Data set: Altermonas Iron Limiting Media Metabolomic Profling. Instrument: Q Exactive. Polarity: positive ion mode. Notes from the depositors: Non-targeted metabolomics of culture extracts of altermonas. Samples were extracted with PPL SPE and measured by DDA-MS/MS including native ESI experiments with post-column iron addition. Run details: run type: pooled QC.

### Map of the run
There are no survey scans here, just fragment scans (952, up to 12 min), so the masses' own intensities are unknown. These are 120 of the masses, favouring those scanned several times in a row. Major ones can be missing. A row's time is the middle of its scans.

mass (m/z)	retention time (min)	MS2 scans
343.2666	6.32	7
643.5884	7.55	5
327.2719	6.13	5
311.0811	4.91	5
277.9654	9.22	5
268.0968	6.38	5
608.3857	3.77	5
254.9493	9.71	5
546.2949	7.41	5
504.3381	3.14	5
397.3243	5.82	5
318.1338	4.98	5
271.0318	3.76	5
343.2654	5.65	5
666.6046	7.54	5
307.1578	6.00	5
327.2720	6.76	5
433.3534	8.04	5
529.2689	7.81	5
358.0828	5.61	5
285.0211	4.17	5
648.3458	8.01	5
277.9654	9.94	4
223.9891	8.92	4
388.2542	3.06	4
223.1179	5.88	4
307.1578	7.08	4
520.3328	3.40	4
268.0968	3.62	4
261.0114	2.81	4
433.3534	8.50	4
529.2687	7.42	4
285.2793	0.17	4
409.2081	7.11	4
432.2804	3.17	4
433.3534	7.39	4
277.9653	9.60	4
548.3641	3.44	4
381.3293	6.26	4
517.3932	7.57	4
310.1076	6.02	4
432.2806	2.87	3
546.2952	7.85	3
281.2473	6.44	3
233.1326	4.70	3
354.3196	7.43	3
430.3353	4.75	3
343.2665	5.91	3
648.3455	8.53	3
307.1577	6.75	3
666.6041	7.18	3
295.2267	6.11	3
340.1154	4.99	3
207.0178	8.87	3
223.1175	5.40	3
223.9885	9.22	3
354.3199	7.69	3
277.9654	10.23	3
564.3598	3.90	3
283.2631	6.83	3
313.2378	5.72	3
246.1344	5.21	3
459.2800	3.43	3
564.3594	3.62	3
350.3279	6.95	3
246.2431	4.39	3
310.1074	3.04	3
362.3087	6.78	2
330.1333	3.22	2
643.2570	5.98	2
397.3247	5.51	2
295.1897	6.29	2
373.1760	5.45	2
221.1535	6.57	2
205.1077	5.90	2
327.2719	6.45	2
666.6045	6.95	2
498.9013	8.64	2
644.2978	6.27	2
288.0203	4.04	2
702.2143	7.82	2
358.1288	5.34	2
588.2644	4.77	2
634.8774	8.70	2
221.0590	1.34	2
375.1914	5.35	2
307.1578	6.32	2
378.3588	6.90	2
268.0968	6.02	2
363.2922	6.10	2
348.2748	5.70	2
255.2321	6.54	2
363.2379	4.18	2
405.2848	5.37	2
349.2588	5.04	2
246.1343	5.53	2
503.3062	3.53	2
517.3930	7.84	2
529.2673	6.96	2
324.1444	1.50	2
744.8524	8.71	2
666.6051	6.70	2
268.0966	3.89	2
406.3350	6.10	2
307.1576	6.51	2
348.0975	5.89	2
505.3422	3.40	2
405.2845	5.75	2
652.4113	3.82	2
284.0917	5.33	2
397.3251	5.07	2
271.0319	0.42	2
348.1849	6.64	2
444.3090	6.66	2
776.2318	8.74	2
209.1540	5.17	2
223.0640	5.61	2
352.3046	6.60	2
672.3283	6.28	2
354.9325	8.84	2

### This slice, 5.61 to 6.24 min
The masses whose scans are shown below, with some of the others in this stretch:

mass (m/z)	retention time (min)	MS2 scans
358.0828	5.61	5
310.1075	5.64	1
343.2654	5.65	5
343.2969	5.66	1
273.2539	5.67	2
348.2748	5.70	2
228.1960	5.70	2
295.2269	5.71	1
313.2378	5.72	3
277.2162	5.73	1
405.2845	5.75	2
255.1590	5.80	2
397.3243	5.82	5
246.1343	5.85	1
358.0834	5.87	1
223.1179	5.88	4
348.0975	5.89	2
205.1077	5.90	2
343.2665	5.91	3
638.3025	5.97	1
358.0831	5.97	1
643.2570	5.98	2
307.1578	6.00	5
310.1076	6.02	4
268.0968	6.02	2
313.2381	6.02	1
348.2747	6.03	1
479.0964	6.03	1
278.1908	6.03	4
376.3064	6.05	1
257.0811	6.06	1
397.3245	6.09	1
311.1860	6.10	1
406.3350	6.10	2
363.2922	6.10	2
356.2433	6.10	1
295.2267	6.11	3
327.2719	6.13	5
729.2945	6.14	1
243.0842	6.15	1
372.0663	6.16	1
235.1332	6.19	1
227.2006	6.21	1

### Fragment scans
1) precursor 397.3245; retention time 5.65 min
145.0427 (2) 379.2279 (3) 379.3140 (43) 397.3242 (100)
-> Losses from the precursor: H2O to 379.3140. Ranked ion formulas (unconfirmed): C23H45N2OS+ 0.26. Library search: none.

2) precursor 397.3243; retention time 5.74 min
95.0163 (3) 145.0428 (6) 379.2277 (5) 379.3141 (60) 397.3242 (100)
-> Losses from the precursor: H2O to 379.3141. Ranked ion formulas (unconfirmed): C23H45N2OS+ 0.16. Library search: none.

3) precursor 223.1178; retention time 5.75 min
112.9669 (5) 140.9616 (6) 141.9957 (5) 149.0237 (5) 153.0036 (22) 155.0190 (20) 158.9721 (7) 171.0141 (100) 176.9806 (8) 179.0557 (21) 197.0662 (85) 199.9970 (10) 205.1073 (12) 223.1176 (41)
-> Tentative composition C9H19O6+. The call may need more than this one scan. Much of the strong signal is not assigned to this ion.

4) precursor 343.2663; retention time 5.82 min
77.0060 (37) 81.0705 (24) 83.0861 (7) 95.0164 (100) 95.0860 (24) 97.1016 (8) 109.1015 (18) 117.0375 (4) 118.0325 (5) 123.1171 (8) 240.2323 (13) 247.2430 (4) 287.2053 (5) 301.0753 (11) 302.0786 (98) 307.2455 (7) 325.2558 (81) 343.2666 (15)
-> Likely formula C20H38O2S ([M+H]+, ion C20H39O2S+). (p = 0.73).
Ranked candidates for C20H38O2S [M+H]+:
CCCCCC=CCC=CCCCCCCCCS(=O)CCO (in silico), p=18%
none of these, p=82%
Annotated peaks:
m/z 77.0060 C2H5OS+
m/z 81.0705 C6H9+
m/z 83.0861 C6H11+
m/z 95.0164 C2H7O2S+
m/z 95.0860 C7H11+
m/z 97.1016 C7H13+
m/z 109.1015 C8H13+
m/z 117.0375 C5H9OS+
m/z 123.1171 C9H15+
m/z 247.2430 C18H31+
m/z 287.2053 C16H31O2S+ (C4H8 lost)
m/z 307.2455 C20H35S+ (2 H2O lost)
m/z 325.2558 C20H37OS+ (H2O lost)
m/z 343.2666 C20H39O2S+ (precursor)

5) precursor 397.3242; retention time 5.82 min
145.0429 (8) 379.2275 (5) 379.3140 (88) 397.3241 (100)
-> Losses from the precursor: H2O to 379.3140. Ranked ion formulas (unconfirmed): C23H45N2OS+ 0.20. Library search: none.

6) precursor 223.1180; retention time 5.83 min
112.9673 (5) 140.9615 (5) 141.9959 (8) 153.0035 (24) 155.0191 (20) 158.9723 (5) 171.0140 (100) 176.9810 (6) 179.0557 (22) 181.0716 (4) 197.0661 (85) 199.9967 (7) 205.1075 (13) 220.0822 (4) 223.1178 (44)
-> Tentative composition C9H19O6+. The call may need more than this one scan. Much of the strong signal is not assigned to this ion.

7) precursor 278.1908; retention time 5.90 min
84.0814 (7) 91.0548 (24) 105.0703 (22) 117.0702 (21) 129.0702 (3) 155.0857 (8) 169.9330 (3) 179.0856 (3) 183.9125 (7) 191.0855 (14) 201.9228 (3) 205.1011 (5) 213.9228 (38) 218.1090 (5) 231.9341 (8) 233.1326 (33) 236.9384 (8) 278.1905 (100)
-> Composition C20H24N+; not identified further. (p = 1.00). Class: Dibenzocycloheptenes.
Annotated peaks:
m/z 84.0814 C5H10N+
m/z 91.0548 C7H7+
m/z 105.0703 C8H9+
m/z 117.0702 C9H9+
m/z 129.0702 C10H9+
m/z 155.0857 C12H11+
m/z 179.0856 C14H11+ (C6H13N lost)
m/z 191.0855 C15H11+ (C5H13N lost)
m/z 205.1011 C16H13+ (C4H11N lost)
m/z 218.1090 C17H14+•
m/z 233.1326 C18H17+ (C2H7N lost)
m/z 278.1905 C20H24N+ (precursor)

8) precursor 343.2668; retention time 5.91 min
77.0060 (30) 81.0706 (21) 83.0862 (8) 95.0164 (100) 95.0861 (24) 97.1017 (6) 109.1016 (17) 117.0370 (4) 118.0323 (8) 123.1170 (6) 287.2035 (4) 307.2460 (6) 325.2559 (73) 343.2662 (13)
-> Likely formula C20H38O2S ([M+H]+, ion C20H39O2S+). (p = 0.76).
Ranked candidates for C20H38O2S [M+H]+:
CCCCCC=CCC=CCCCCCCCCS(=O)CCO (in silico), p=18%
none of these, p=82%
Annotated peaks:
m/z 77.0060 C2H5OS+
m/z 81.0706 C6H9+
m/z 83.0862 C6H11+
m/z 95.0164 C2H7O2S+
m/z 95.0861 C7H11+
m/z 97.1017 C7H13+
m/z 109.1016 C8H13+
m/z 117.0370 C5H9OS+
m/z 123.1170 C9H15+
m/z 307.2460 C20H35S+ (2 H2O lost)
m/z 325.2559 C20H37OS+ (H2O lost)
m/z 343.2662 C20H39O2S+ (precursor)

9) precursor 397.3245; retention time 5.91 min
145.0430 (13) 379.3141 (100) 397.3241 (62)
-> Losses from the precursor: H2O to 379.3141. Ranked ion formulas (unconfirmed): C23H45N2OS+ 0.33. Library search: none.

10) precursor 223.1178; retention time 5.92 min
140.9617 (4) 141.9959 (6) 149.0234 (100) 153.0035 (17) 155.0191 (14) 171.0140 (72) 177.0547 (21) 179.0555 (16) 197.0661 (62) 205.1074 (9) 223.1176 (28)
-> Tentative composition C9H19O6+. The call may need more than this one scan. Much of the strong signal is not assigned to this ion.

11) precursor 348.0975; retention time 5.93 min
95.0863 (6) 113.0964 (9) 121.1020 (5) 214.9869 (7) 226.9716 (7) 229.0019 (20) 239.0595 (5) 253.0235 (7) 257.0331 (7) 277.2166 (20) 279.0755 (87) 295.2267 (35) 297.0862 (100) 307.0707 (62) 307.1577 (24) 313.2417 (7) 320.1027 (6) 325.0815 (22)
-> Fragments with one fitting formula: 121.1020 C9H13+, 113.0964 C7H13O+, 95.0863 C7H11+. No formula scored well. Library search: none.

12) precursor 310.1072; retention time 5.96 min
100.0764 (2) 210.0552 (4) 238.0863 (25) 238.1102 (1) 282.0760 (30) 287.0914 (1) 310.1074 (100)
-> Tentative composition C18H16NO4+. (p = 0.58).
Annotated peaks:
m/z 210.0552 C13H8NO2+
m/z 238.0863 C15H12NO2+ (C3H4O2 lost)
m/z 282.0760 C16H12NO4+ (C2H4 lost)
m/z 310.1074 C18H16NO4+ (precursor)

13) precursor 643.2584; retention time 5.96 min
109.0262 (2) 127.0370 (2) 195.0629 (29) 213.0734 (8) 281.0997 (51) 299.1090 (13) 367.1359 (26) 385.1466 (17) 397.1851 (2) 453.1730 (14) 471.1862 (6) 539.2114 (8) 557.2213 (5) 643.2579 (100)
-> Likely CC(O)CC(=O)OC(C)CC(=O)OC(C)CC(=O)OC(C)CC(=O)OC(C)CC(=O)OC(C)CC(=O)OC(C)CC(=O)O (C28H44O15, [M+Na]+). (p = 0.79). Class: Carboxylic acids and derivatives.
Ranked candidates for C28H44O15 [M+Na]+:
CC(O)CC(=O)OC(C)CC(=O)OC(C)CC(=O)OC(C)CC(=O)OC(C)CC(=O)OC(C)CC(=O)OC(C)CC(=O)O, p=79%
none of these, p=21%
Annotated peaks:
m/z 109.0262 C4H6NaO2+
m/z 127.0370 C4H8NaO3+
m/z 195.0629 C8H12NaO4+
m/z 213.0734 C8H14NaO5+
m/z 281.0997 C12H18NaO6+
m/z 367.1359 C16H24NaO8+
m/z 385.1466 C16H26NaO9+
m/z 397.1851 C18H30NaO8+
m/z 453.1730 C20H30NaO10+
m/z 539.2114 C24H36NaO12+
m/z 557.2213 C24H38NaO13+ (C4H6O2 lost)
m/z 643.2579 C28H44NaO15+ (precursor)

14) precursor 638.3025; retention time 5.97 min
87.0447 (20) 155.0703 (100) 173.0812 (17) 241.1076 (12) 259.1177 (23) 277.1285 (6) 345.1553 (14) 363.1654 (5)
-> Elutes with scan 13, and the two masses fit one molecule, C28H44O15, as [M+Na]+ there and [M+NH4]+ here. Likely CC(O)CC(=O)OC(C)CC(=O)OC(C)CC(=O)OC(C)CC(=O)OC(C)CC(=O)OC(C)CC(=O)OC(C)CC(=O)O (C28H44O15, [M+NH4]+). (p = 0.75). Class: Carboxylic acids and derivatives.
Ranked candidates for C28H44O15 [M+NH4]+:
CC(O)CC(=O)OC(C)CC(=O)OC(C)CC(=O)OC(C)CC(=O)OC(C)CC(=O)OC(C)CC(=O)OC(C)CC(=O)O, p=75%
none of these, p=25%
Annotated peaks:
m/z 87.0447 C4H7O2+
m/z 155.0703 C8H11O3+
m/z 173.0812 C8H13O4+
m/z 241.1076 C12H17O5+
m/z 259.1177 C12H19O6+
m/z 277.1285 C12H21O7+
m/z 345.1553 C16H25O8+
m/z 363.1654 C16H27O9+

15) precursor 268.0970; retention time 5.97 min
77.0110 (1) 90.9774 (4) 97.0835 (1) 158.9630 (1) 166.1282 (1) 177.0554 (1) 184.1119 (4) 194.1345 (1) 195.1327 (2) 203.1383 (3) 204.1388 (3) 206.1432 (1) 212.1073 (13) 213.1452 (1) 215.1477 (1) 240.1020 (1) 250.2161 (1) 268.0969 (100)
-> Tentative composition C16H14NO3+. (p = 0.64).
Annotated peaks:
m/z 177.0554 C10H9O3+ (C6H5N lost)
m/z 184.1119 C13H14N+ (C3O3 lost)
m/z 212.1073 C14H14NO+ (C2O2 lost)
m/z 240.1020 C15H14NO2+ (CO lost)
m/z 268.0969 C16H14NO3+ (precursor)

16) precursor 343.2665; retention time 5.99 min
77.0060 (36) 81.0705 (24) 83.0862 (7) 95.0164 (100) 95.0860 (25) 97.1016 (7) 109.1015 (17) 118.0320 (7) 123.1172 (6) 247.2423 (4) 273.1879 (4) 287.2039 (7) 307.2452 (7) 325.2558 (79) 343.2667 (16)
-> Likely formula C20H38O2S ([M+H]+, ion C20H39O2S+). (p = 0.76).
Ranked candidates for C20H38O2S [M+H]+:
CCCCCC=CCC=CCCCCCCCCS(=O)CCO (in silico), p=18%
none of these, p=82%
Annotated peaks:
m/z 77.0060 C2H5OS+
m/z 81.0705 C6H9+
m/z 83.0862 C6H11+
m/z 95.0164 C2H7O2S+
m/z 95.0860 C7H11+
m/z 97.1016 C7H13+
m/z 109.1015 C8H13+
m/z 123.1172 C9H15+
m/z 247.2423 C18H31+
m/z 287.2039 C16H31O2S+ (C4H8 lost)
m/z 307.2452 C20H35S+ (2 H2O lost)
m/z 325.2558 C20H37OS+ (H2O lost)
m/z 343.2667 C20H39O2S+ (precursor)

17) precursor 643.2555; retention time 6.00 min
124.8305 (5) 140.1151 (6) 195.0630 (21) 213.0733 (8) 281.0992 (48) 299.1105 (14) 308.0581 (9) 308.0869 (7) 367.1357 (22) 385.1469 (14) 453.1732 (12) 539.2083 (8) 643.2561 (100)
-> Composition C28H44NaO15+; not identified further.

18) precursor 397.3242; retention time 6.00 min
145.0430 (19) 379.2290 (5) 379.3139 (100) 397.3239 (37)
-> Losses from the precursor: H2O to 379.3139. Ranked ion formulas (unconfirmed): C23H45N2OS+ 0.15. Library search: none.

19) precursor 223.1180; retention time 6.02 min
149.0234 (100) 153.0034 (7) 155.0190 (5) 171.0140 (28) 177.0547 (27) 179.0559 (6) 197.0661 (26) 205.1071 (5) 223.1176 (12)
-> Tentative composition C9H19O6+. The call may need more than this one scan. Much of the strong signal is not assigned to this ion.

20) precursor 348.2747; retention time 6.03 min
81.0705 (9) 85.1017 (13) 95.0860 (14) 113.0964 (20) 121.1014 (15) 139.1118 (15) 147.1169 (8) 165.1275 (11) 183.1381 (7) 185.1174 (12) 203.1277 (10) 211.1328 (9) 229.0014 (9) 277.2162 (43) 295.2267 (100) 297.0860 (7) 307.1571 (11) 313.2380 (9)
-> A weak lead: FA 18:1;O3, C18H34O5, [M+NH4]+. (p = 0.57).
Annotated peaks:
m/z 81.0705 C6H9+
m/z 85.1017 C6H13+
m/z 95.0860 C7H11+
m/z 113.0964 C7H13O+
m/z 121.1014 C9H13+
m/z 139.1118 C9H15O+
m/z 147.1169 C11H15+
m/z 165.1275 C11H17O+
m/z 183.1381 C11H19O2+
m/z 185.1174 C10H17O3+
m/z 203.1277 C10H19O4+
m/z 277.2162 C18H29O2+
m/z 295.2267 C18H31O3+ (2 H2O + NH3 lost)
m/z 313.2380 C18H33O4+ (H2O + NH3 lost)

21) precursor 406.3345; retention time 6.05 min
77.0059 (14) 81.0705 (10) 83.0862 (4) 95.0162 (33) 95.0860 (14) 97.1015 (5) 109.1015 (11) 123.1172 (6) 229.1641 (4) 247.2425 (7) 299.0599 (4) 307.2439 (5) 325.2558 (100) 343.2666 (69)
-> Tentative composition C22H48NO3S+. (p = 0.53).
Annotated peaks:
m/z 77.0059 C2H5OS+
m/z 81.0705 C6H9+
m/z 83.0862 C6H11+
m/z 95.0162 C2H7O2S+
m/z 95.0860 C7H11+
m/z 97.1015 C7H13+
m/z 109.1015 C8H13+
m/z 123.1172 C9H15+
m/z 325.2558 C20H37OS+
m/z 343.2666 C20H39O2S+

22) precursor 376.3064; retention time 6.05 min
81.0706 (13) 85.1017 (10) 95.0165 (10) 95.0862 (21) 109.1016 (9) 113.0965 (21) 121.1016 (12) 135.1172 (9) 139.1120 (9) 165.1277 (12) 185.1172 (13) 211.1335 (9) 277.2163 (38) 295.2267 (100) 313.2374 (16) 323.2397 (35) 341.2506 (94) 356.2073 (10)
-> Fragments with one fitting formula: 165.1277 C11H17O+, 139.1120 C9H15O+, 135.1172 C10H15+, 121.1016 C9H13+, 113.0965 C7H13O+, 109.1016 C8H13+, 95.0862 C7H11+, 85.1017 C6H13+, 81.0706 C6H9+. No formula scored well. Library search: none.

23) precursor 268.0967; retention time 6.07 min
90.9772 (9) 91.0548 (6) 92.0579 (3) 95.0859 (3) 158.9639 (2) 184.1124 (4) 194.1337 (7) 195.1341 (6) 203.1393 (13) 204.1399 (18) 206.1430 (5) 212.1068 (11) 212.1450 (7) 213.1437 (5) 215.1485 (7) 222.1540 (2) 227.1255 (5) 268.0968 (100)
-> Tentative composition C16H14NO3+.

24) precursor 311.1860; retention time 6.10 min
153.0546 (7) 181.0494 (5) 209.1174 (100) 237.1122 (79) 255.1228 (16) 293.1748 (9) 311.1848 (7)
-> Tentative composition C17H27O5+. (p = 0.83).
Annotated peaks:
m/z 153.0546 C8H9O3+
m/z 181.0494 C9H9O4+
m/z 209.1174 C12H17O3+
m/z 237.1122 C13H17O4+ (C4H10O lost)
m/z 255.1228 C13H19O5+ (C4H8 lost)
m/z 293.1748 C17H25O4+ (H2O lost)
m/z 311.1848 C17H27O5+ (precursor)

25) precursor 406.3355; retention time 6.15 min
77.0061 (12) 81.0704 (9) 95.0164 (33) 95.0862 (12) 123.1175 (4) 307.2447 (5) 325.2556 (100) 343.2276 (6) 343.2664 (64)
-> Tentative composition C22H48NO3S+. (p = 0.53).
Annotated peaks:
m/z 77.0061 C2H5OS+
m/z 81.0704 C6H9+
m/z 95.0164 C2H7O2S+
m/z 95.0862 C7H11+
m/z 123.1175 C9H15+
m/z 325.2556 C20H37OS+
m/z 343.2664 C20H39O2S+

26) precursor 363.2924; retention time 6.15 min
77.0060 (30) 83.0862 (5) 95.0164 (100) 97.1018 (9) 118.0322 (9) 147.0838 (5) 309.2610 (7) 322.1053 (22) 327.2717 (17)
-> Losses from the precursor: 2 H2O to 327.2717. Fragments with one fitting formula: 97.1018 C7H13+, 83.0862 C6H11+. Ranked ion formulas (unconfirmed): C20H43O3S+ 0.10. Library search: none.

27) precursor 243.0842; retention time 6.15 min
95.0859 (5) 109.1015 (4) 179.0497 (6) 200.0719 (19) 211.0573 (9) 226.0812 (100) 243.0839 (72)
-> Likely formula C15H14OS ([M+H]+, ion C15H15OS+). (p = 0.79).
Ranked candidates for C15H14OS [M+H]+:
9,9-dimethylthioxanthene 10-oxide, CC1(C)c2ccccc2S(=O)c2ccccc21, p=12%
2,7-dimethyl-9H-thioxanthene 10-oxide, Cc1ccc2c(c1)Cc1cc(C)ccc1S2=O, p=8%
2,6-dimethyl-9H-thioxanthene 10-oxide, Cc1ccc2c(c1)Cc1ccc(C)cc1S2=O, p=5%
1,2-dimethyl-9H-thioxanthene 10-oxide, Cc1ccc2c(c1C)Cc1ccccc1S2=O, p=5%
2,3-dimethyl-9H-thioxanthene 10-oxide, Cc1cc2c(cc1C)S(=O)c1ccccc1C2, p=3%
none of these, p=67%
Annotated peaks:
m/z 95.0859 C7H11+
m/z 179.0497 C13H7O+
m/z 226.0812 C15H14S+•
m/z 243.0839 C15H15OS+ (precursor)

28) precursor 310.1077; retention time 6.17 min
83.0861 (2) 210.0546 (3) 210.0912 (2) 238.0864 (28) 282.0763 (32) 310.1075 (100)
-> Tentative composition C18H16NO4+. (p = 0.58).
Annotated peaks:
m/z 210.0912 C14H12NO+
m/z 238.0864 C15H12NO2+ (C3H4O2 lost)
m/z 282.0763 C16H12NO4+ (C2H4 lost)
m/z 310.1075 C18H16NO4+ (precursor)

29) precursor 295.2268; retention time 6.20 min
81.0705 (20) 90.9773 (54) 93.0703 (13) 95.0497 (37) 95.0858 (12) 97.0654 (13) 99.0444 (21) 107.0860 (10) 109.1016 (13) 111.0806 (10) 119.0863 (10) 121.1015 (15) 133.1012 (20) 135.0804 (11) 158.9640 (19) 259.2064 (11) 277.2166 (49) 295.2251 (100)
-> Appears at about the same time as scan 20, and together they fit one molecule, C18H34O5, as [M+NH4]+ there and [M+H-2H2O]+ here. From this scan alone: Losses from the precursor: H2O to 277.2166, 2 H2O to 259.2064. Fragments with one fitting formula: 133.1012 C10H13+, 121.1015 C9H13+, 119.0863 C9H11+, 111.0806 C7H11O+, 109.1016 C8H13+, 107.0860 C8H11+, 99.0444 C5H7O2+, 97.0654 C6H9O+, 95.0858 C7H11+, 95.0497 C6H7O+, 93.0703 C7H9+, 81.0705 C6H9+. No formula scored well. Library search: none.

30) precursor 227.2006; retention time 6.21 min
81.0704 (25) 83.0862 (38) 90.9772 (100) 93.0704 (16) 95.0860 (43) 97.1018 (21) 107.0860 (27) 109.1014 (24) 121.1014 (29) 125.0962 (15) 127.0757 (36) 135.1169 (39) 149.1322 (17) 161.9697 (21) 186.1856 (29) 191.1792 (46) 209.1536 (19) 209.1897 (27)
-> Composition C14H27O2+; not identified further. (p = 1.00).
Ranked candidates for C14H26O2 [M+H]+:
delta-Tetradecalactone, CCCCCCCCCC1CCCC(=O)O1, p=27%
none of these, p=73%
Annotated peaks:
m/z 81.0704 C6H9+
m/z 83.0862 C6H11+
m/z 93.0704 C7H9+
m/z 95.0860 C7H11+
m/z 97.1018 C7H13+
m/z 107.0860 C8H11+
m/z 109.1014 C8H13+
m/z 121.1014 C9H13+
m/z 125.0962 C8H13O+
m/z 127.0757 C7H11O2+
m/z 149.1322 C11H17+
m/z 191.1792 C14H23+ (2 H2O lost)
m/z 209.1897 C14H25O+ (H2O lost)

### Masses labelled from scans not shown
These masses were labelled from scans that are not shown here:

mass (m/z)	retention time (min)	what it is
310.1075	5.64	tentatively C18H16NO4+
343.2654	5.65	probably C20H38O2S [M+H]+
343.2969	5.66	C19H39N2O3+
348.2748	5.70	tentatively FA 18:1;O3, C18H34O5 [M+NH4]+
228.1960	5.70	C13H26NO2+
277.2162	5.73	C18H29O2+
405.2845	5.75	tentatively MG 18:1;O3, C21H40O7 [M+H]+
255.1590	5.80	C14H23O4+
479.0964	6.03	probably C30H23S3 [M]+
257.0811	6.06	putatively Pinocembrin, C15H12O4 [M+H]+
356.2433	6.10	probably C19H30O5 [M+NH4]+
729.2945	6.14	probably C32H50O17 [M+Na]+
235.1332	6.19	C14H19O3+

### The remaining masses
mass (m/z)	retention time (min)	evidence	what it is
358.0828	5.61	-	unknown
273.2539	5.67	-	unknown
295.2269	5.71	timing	probably [M+H-2H2O]+ of the molecule that gives 348.2748 (tentatively FA 18:1;O3)
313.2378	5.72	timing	probably [M+H-H2O]+ of the molecule that gives 348.2748 (tentatively FA 18:1;O3)
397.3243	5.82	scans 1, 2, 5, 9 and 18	unknown
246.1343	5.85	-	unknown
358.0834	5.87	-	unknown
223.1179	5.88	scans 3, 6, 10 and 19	tentatively C9H19O6+ (the spectrum may be mixed)
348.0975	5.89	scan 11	unknown
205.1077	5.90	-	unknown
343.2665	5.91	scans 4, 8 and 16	probably C20H38O2S [M+H]+
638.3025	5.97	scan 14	likely CC(O)CC(=O)OC(C)CC(=O)OC(C)CC(=O)OC(C)CC(=O)OC(C)CC(=O)OC(C)CC(=O)OC(C)CC(=O)O, C28H44O15 [M+NH4]+, usually a lab contaminant
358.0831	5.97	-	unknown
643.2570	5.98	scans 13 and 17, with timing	probably [M+Na]+ of the molecule that gives 638.3025 (C28H44O15), usually a lab contaminant
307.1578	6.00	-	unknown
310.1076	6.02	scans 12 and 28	tentatively C18H16NO4+
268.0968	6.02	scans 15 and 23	tentatively C16H14NO3+
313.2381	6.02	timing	probably [M+H-H2O]+ of the molecule that gives 348.2747 (tentatively FA 18:1;O3)
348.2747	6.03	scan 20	tentatively FA 18:1;O3, C18H34O5 [M+NH4]+
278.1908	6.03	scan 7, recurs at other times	C20H24N+ (perhaps background, or a peak's tail)
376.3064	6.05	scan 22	unknown
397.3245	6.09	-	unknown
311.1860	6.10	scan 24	tentatively C17H27O5+
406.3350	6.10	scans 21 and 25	tentatively C22H48NO3S+
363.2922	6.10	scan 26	unknown
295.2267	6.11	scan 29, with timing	probably [M+H-2H2O]+ of the molecule that gives 348.2747 (tentatively FA 18:1;O3)
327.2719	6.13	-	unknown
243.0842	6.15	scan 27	probably C15H14OS [M+H]+
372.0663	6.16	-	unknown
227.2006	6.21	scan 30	C14H27O2+

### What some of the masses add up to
- At 5.70 min, 3 masses probably come from one molecule, tentatively FA 18:1;O3 (C18H34O5): 348.2748 [M+NH4]+, 313.2378 [M+H-H2O]+ and 295.2269 [M+H-2H2O]+.
- At 5.97 min, 2 masses probably come from one molecule, likely CC(O)CC(=O)OC(C)CC(=O)OC(C)CC(=O)OC(C)CC(=O)OC(C)CC(=O)OC(C)CC(=O)OC(C)CC(=O)O (C28H44O15), usually a lab contaminant: 638.3025 [M+NH4]+ and 643.2570 [M+Na]+.
- At 6.03 min, 3 masses probably come from one molecule, tentatively FA 18:1;O3 (C18H34O5): 348.2747 [M+NH4]+, 313.2381 [M+H-H2O]+ and 295.2267 [M+H-2H2O]+.